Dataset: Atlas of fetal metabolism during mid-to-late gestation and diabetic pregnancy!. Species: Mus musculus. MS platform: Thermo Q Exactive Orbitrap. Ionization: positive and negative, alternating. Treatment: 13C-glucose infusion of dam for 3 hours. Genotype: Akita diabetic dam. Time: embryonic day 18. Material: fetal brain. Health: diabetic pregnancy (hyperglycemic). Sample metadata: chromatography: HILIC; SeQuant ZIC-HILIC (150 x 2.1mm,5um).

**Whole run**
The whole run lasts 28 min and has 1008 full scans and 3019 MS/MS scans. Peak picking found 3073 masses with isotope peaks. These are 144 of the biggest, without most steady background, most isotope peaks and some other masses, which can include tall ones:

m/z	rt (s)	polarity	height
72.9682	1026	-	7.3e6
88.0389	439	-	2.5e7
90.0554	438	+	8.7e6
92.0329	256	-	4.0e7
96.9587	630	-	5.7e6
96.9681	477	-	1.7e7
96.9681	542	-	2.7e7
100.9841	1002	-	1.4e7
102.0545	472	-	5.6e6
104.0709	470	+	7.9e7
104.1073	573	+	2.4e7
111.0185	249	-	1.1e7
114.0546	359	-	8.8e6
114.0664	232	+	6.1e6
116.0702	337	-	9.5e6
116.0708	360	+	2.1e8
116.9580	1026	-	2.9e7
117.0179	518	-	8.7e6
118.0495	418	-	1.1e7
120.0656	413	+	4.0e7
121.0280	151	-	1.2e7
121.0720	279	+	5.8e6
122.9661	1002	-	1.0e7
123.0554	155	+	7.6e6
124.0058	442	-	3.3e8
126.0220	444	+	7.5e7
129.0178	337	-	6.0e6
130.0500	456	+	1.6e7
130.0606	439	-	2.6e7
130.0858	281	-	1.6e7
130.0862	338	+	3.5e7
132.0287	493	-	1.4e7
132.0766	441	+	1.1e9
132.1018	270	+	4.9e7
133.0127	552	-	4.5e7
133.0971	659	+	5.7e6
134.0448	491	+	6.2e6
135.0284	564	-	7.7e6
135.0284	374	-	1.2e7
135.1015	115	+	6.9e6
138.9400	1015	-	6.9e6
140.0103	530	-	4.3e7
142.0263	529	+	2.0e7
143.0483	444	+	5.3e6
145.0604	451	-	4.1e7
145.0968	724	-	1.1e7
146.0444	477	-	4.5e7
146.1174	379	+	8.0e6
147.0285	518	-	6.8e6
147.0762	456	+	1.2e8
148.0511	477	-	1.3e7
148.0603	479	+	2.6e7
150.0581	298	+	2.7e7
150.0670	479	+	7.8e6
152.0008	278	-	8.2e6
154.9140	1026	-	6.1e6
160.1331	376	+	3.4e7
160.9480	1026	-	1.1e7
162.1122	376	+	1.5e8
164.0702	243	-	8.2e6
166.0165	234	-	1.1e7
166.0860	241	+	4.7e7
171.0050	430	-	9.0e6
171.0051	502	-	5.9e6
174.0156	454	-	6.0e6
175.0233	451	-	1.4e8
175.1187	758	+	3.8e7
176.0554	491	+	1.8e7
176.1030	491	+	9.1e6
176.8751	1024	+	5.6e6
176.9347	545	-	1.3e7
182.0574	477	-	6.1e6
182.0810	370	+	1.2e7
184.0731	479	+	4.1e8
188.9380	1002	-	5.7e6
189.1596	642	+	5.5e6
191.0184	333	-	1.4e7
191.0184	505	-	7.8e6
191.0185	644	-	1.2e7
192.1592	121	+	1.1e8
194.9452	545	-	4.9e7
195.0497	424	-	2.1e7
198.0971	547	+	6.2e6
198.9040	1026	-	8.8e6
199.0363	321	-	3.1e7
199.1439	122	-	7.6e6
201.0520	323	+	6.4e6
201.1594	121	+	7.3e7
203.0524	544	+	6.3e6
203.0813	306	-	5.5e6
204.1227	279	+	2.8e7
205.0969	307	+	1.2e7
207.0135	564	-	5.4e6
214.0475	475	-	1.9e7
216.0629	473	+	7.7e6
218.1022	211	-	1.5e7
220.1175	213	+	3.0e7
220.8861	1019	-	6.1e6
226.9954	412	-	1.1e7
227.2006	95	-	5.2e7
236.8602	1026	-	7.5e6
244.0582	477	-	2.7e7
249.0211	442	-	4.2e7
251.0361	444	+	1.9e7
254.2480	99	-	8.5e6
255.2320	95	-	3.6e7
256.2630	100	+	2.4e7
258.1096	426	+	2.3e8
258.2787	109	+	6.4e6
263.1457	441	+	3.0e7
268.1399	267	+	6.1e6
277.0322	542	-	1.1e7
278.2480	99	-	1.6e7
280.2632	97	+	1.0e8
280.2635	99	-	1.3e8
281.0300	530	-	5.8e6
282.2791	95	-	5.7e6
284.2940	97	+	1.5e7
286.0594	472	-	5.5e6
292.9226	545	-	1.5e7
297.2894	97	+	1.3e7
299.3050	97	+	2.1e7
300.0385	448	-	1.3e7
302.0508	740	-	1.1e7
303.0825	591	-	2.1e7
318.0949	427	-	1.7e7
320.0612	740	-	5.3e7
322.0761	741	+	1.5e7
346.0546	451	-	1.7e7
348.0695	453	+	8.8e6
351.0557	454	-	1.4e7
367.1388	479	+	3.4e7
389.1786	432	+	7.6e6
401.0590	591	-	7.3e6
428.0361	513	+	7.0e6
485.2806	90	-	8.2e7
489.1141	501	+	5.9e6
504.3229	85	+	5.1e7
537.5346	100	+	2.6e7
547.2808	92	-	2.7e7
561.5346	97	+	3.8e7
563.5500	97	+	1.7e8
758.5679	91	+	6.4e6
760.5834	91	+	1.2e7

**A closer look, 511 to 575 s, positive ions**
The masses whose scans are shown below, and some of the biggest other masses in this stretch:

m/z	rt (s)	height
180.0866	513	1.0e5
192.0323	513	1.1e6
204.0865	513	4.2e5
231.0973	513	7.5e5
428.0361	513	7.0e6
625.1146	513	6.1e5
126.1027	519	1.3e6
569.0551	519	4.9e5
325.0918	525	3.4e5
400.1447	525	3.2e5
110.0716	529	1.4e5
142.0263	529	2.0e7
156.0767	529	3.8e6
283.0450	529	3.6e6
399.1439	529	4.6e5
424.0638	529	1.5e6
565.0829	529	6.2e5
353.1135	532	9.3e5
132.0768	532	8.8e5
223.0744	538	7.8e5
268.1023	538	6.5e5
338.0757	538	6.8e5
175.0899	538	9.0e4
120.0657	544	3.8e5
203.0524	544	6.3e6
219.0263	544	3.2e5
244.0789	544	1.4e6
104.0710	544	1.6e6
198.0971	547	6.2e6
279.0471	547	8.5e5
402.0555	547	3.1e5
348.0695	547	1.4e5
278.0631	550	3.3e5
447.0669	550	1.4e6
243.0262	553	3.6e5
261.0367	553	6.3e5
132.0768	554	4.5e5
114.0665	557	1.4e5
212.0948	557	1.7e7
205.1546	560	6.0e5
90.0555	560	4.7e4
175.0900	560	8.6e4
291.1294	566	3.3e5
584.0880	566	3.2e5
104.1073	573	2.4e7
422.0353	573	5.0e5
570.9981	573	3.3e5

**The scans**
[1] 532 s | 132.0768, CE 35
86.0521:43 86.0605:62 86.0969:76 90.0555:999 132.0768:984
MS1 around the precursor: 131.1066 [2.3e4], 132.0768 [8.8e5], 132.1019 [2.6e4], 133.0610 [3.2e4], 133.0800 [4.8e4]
Tentatively Creatine, CN(CC(=O)O)C(=N)N (C4H9N3O2, [M+H]+).
Peaks: 90.0555 C3H8NO2+ (loss of CH2N2); 132.0768 C4H10N3O2+ precursor
Candidates for C4H9N3O2 [M+H]+, with the chance of each: Creatine, CN(CC(=O)O)C(=N)N 0.68; other 0.32

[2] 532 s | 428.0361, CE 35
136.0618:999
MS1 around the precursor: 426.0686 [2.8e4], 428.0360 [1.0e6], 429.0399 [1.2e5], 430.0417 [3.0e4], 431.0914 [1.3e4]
Tentatively Adenosine 5'-diphosphate, Nc1ncnc2c1ncn2C1OC(COP(=O)(O)OP(=O)(O)O)C(O)C1O (C10H15N5O10P2, [M+H]+).
Candidates for C10H15N5O10P2 [M+H]+, with the chance of each: Adenosine 5'-diphosphate, Nc1ncnc2c1ncn2C1OC(COP(=O)(O)OP(=O)(O)O)C(O)C1O 0.69; Adenosine 3',5'-diphosphate, Nc1ncnc2c1ncn2C1OC(COP(=O)(O)O)C(OP(=O)(O)O)C1O 0.05; other 0.26

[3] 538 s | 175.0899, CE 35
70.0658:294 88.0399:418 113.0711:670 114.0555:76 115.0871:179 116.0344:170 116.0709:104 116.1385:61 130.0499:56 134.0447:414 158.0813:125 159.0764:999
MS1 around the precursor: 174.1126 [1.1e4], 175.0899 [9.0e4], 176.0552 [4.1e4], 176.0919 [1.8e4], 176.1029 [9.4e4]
Fragments with one fitting formula: 115.0871 C5H11N2O+, 113.0711 C5H9N2O+, 70.0658 C4H8N+. Commonly read as 70.0658 (proline immonium), though other structures fit.

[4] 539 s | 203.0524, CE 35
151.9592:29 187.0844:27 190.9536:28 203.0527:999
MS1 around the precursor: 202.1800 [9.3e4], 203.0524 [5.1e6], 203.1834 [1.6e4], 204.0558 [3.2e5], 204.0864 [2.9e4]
Composition C6H12NaO6+; not identified further. This ion alone may not settle the call.

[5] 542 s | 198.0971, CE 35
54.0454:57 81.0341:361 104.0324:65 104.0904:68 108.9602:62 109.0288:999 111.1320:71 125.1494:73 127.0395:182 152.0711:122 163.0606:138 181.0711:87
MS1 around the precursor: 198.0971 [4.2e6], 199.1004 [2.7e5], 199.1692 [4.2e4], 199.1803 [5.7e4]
Appears at about the same time as scan 4, and the two masses fit one molecule, C6H12O6, as [M+Na]+ there and [M+NH4]+ here. Likely myo-Inositol, OC1C(O)C(O)C(O)C(O)C1O or a close isomer (C6H12O6, [M+NH4]+).
Peaks: 81.0341 C5H5O+; 109.0288 C6H5O2+; 127.0395 C6H7O3+; 163.0606 C6H11O5+ (loss of H2O + NH3); 181.0711 C6H13O6+ (loss of NH3)

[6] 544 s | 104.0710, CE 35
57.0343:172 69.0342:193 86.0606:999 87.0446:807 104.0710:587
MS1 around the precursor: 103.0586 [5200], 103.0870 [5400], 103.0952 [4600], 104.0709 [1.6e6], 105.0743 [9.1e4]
Likely gamma-Aminobutyric acid, NCCCC(=O)O (C4H9NO2, [M+H]+).
Peaks: 57.0343 C3H5O+ (loss of CH5NO); 69.0342 C4H5O+ (loss of H2O + NH3); 86.0606 C4H8NO+ (loss of H2O); 87.0446 C4H7O2+ (loss of NH3); 104.0710 C4H10NO2+ precursor
Candidates for C4H9NO2 [M+H]+, with the chance of each: gamma-Aminobutyric acid, NCCCC(=O)O 0.73; other 0.27

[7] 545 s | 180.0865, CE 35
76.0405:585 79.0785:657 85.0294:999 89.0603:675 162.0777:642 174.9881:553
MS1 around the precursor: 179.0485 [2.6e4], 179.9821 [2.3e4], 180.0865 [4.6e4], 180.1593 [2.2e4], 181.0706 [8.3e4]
Likely formula C6H13NO5 ([M+H]+, ion C6H14NO5+). The spectrum may be mixed.
Peaks: 76.0405 C2H6NO2+; 85.0294 C4H5O2+; 89.0603 C4H9O2+ (loss of C2H5NO3)
Candidates for C6H13NO5 [M+H]+, with the chance of each: Glucosamine, NC1C(O)OC(CO)C(O)C1O 0.48; 2-amino-3,4,5,6-tetrahydroxyhexanal, NC(C=O)C(O)C(O)C(O)CO 0.12; other 0.40

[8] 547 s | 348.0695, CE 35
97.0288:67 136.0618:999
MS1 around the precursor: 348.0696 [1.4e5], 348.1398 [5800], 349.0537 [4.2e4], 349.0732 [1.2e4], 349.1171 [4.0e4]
Likely adenosine 5'-monophosphate, Nc1ncnc2c1ncn2C1OC(COP(=O)(O)O)C(O)C1O (C10H14N5O7P, [M+H]+).
Peaks: 97.0288 C5H5O2+
Candidates for C10H14N5O7P [M+H]+, with the chance of each: adenosine 5'-monophosphate, Nc1ncnc2c1ncn2C1OC(COP(=O)(O)O)C(O)C1O 0.78; 2'-Adenylic acid, Nc1ncnc2c1ncn2C1OC(CO)C(O)C1OP(=O)(O)O 0.04; other 0.18

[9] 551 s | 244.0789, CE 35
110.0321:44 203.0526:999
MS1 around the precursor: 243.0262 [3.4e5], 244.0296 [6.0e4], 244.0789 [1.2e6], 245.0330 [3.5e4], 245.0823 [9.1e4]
Ranked ion formulas (unconfirmed): C14H14NOS+, score 0.33; C8H15NNaO6+, score 0.25.

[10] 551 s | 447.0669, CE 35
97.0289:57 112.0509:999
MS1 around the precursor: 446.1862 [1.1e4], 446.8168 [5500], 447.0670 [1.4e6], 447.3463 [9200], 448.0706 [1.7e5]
Likely Cdp-ethanolamine, NCCOP(=O)(O)OP(=O)(O)OCC1OC(n2ccc(N)nc2=O)C(O)C1O or a close isomer (C11H20N4O11P2, [M+H]+).
Peaks: 97.0289 C5H5O2+; 112.0509 C4H6N3O+
Candidates for C11H20N4O11P2 [M+H]+, with the chance of each: Cdp-ethanolamine, NCCOP(=O)(O)OP(=O)(O)OCC1OC(n2ccc(N)nc2=O)C(O)C1O 0.50; NCCOP(=O)(OCC1OC(n2ccc(N)nc2=O)C(O)C1O)OP(=O)(O)O 0.04; other 0.46

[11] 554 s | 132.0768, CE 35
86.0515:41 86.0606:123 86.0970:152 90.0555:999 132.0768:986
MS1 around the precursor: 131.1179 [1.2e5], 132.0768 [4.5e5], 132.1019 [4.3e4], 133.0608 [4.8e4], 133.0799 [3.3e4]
Tentatively Creatine, CN(CC(=O)O)C(=N)N (C4H9N3O2, [M+H]+).
Peaks: 90.0555 C3H8NO2+ (loss of CH2N2); 132.0768 C4H10N3O2+ precursor
Candidates for C4H9N3O2 [M+H]+, with the chance of each: Creatine, CN(CC(=O)O)C(=N)N 0.68; other 0.32

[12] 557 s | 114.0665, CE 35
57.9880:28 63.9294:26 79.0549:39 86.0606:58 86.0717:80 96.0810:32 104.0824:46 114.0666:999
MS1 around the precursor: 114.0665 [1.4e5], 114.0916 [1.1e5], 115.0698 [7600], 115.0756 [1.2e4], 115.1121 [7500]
Composition C4H8N3O+; not identified further. This scan alone may not settle the call.

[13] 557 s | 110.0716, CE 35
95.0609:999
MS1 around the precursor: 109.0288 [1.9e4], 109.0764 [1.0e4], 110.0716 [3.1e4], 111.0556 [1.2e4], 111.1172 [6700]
Best ion formula, uncertain: C5H8N3+.

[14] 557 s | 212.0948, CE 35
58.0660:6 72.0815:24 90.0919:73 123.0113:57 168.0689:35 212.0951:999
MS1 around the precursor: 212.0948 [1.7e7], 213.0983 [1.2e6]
Composition C7H18NO4S+; not identified further. Likely class: Organic sulfonic acids and derivatives.
Peaks: 58.0660 C3H8N+; 72.0815 C4H10N+; 90.0919 C4H12NO+; 123.0113 C3H7O3S+ (loss of C4H11NO); 168.0689 C5H14NO3S+ (loss of C2H4O); 212.0951 C7H18NO4S+ precursor

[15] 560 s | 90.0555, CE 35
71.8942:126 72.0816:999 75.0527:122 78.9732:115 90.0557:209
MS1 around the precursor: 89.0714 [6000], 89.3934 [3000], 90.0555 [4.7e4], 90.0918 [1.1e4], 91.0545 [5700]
Composition C3H8NO2+; not identified further. This scan alone may not settle the call. Some main peaks are unassigned, so the spectrum may be mixed.

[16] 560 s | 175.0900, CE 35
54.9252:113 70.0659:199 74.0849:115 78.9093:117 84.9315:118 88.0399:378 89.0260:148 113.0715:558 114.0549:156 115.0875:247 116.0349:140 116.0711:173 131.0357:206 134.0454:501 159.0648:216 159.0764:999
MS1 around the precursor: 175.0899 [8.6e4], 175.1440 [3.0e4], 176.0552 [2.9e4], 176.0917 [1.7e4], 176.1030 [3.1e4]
Fragments with one fitting formula: 115.0875 C5H11N2O+, 113.0715 C5H9N2O+, 70.0659 C4H8N+. Commonly read as 70.0659 (proline immonium), though other structures fit.

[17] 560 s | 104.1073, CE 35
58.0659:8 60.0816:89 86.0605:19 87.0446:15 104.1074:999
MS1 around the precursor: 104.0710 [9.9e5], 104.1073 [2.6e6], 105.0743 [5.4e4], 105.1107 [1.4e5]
Likely Choline, C[N+](C)(C)CCO (C5H14NO, [M]+). This scan alone may not settle the call.
Peaks: 58.0659 C3H8N+ dimethyliminium; 60.0816 C3H10N+ protonated trimethylamine; 104.1074 C5H14NO+ precursor
Candidates for C5H14NO [M]+, with the chance of each: Choline, C[N+](C)(C)CCO 0.83; other 0.17

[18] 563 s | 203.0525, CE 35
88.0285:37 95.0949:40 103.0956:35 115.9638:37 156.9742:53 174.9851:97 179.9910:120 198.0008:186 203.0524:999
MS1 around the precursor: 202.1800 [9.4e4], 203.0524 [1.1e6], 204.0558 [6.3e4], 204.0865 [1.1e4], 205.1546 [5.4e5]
This mass peaks at the same time as that of scan 5, and the two masses fit one molecule, C6H12O6, as [M+NH4]+ there and [M+Na]+ here. The ion is then C6H12NaO6+.

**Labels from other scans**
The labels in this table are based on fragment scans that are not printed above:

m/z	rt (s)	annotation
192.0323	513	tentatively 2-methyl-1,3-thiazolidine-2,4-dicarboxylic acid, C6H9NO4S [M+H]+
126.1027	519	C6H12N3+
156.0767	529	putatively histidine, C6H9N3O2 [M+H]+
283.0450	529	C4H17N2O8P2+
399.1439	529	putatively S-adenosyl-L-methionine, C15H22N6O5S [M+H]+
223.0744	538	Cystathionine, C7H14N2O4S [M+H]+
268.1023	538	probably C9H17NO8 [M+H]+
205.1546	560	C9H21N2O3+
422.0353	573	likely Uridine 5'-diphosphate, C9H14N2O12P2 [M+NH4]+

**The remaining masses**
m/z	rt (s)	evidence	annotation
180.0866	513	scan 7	probably C6H13NO5 [M+H]+ (the spectrum may be mixed)
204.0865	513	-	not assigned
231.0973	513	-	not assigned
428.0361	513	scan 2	tentatively Adenosine 5'-diphosphate, C10H15N5O10P2 [M+H]+
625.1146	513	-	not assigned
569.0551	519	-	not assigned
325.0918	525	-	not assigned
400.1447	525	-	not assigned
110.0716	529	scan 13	tentatively C5H8N3+
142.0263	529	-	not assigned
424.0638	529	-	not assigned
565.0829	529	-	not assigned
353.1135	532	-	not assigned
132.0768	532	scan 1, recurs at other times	tentatively Creatine, C4H9N3O2 [M+H]+ (perhaps background, or a peak's tail)
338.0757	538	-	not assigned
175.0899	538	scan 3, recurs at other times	not assigned (perhaps background, or a peak's tail)
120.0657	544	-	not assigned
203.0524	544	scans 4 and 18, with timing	probably [M+Na]+ of the molecule that gives 198.0971 (likely myo-Inositol or an isomer)
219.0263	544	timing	probably [M+K]+ of the molecule that gives 198.0971 (likely myo-Inositol or an isomer)
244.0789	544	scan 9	not assigned
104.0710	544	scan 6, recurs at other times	likely gamma-Aminobutyric acid, C4H9NO2 [M+H]+ (perhaps background, or a peak's tail)
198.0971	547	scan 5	likely myo-Inositol or an isomer, C6H12O6 [M+NH4]+
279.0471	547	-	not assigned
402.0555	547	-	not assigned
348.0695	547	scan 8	likely adenosine 5'-monophosphate, C10H14N5O7P [M+H]+
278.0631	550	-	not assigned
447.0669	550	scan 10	likely Cdp-ethanolamine or an isomer, C11H20N4O11P2 [M+H]+
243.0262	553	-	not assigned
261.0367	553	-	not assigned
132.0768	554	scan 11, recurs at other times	tentatively Creatine, C4H9N3O2 [M+H]+ (perhaps background, or a peak's tail)
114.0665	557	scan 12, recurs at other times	probably C4H8N3O+ (perhaps background, or a peak's tail)
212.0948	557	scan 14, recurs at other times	C7H18NO4S+ (perhaps background, or a peak's tail)
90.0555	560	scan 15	probably C3H8NO2+ (the spectrum may be mixed)
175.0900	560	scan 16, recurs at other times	not assigned (perhaps background, or a peak's tail)
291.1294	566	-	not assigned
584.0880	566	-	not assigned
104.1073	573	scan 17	likely Choline, C5H14NO [M]+
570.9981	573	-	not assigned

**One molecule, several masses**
- At 547 s, 3 masses probably come from one molecule, likely myo-Inositol or an isomer (C6H12O6): 198.0971 [M+NH4]+, 203.0524 [M+Na]+ and 219.0263 [M+K]+.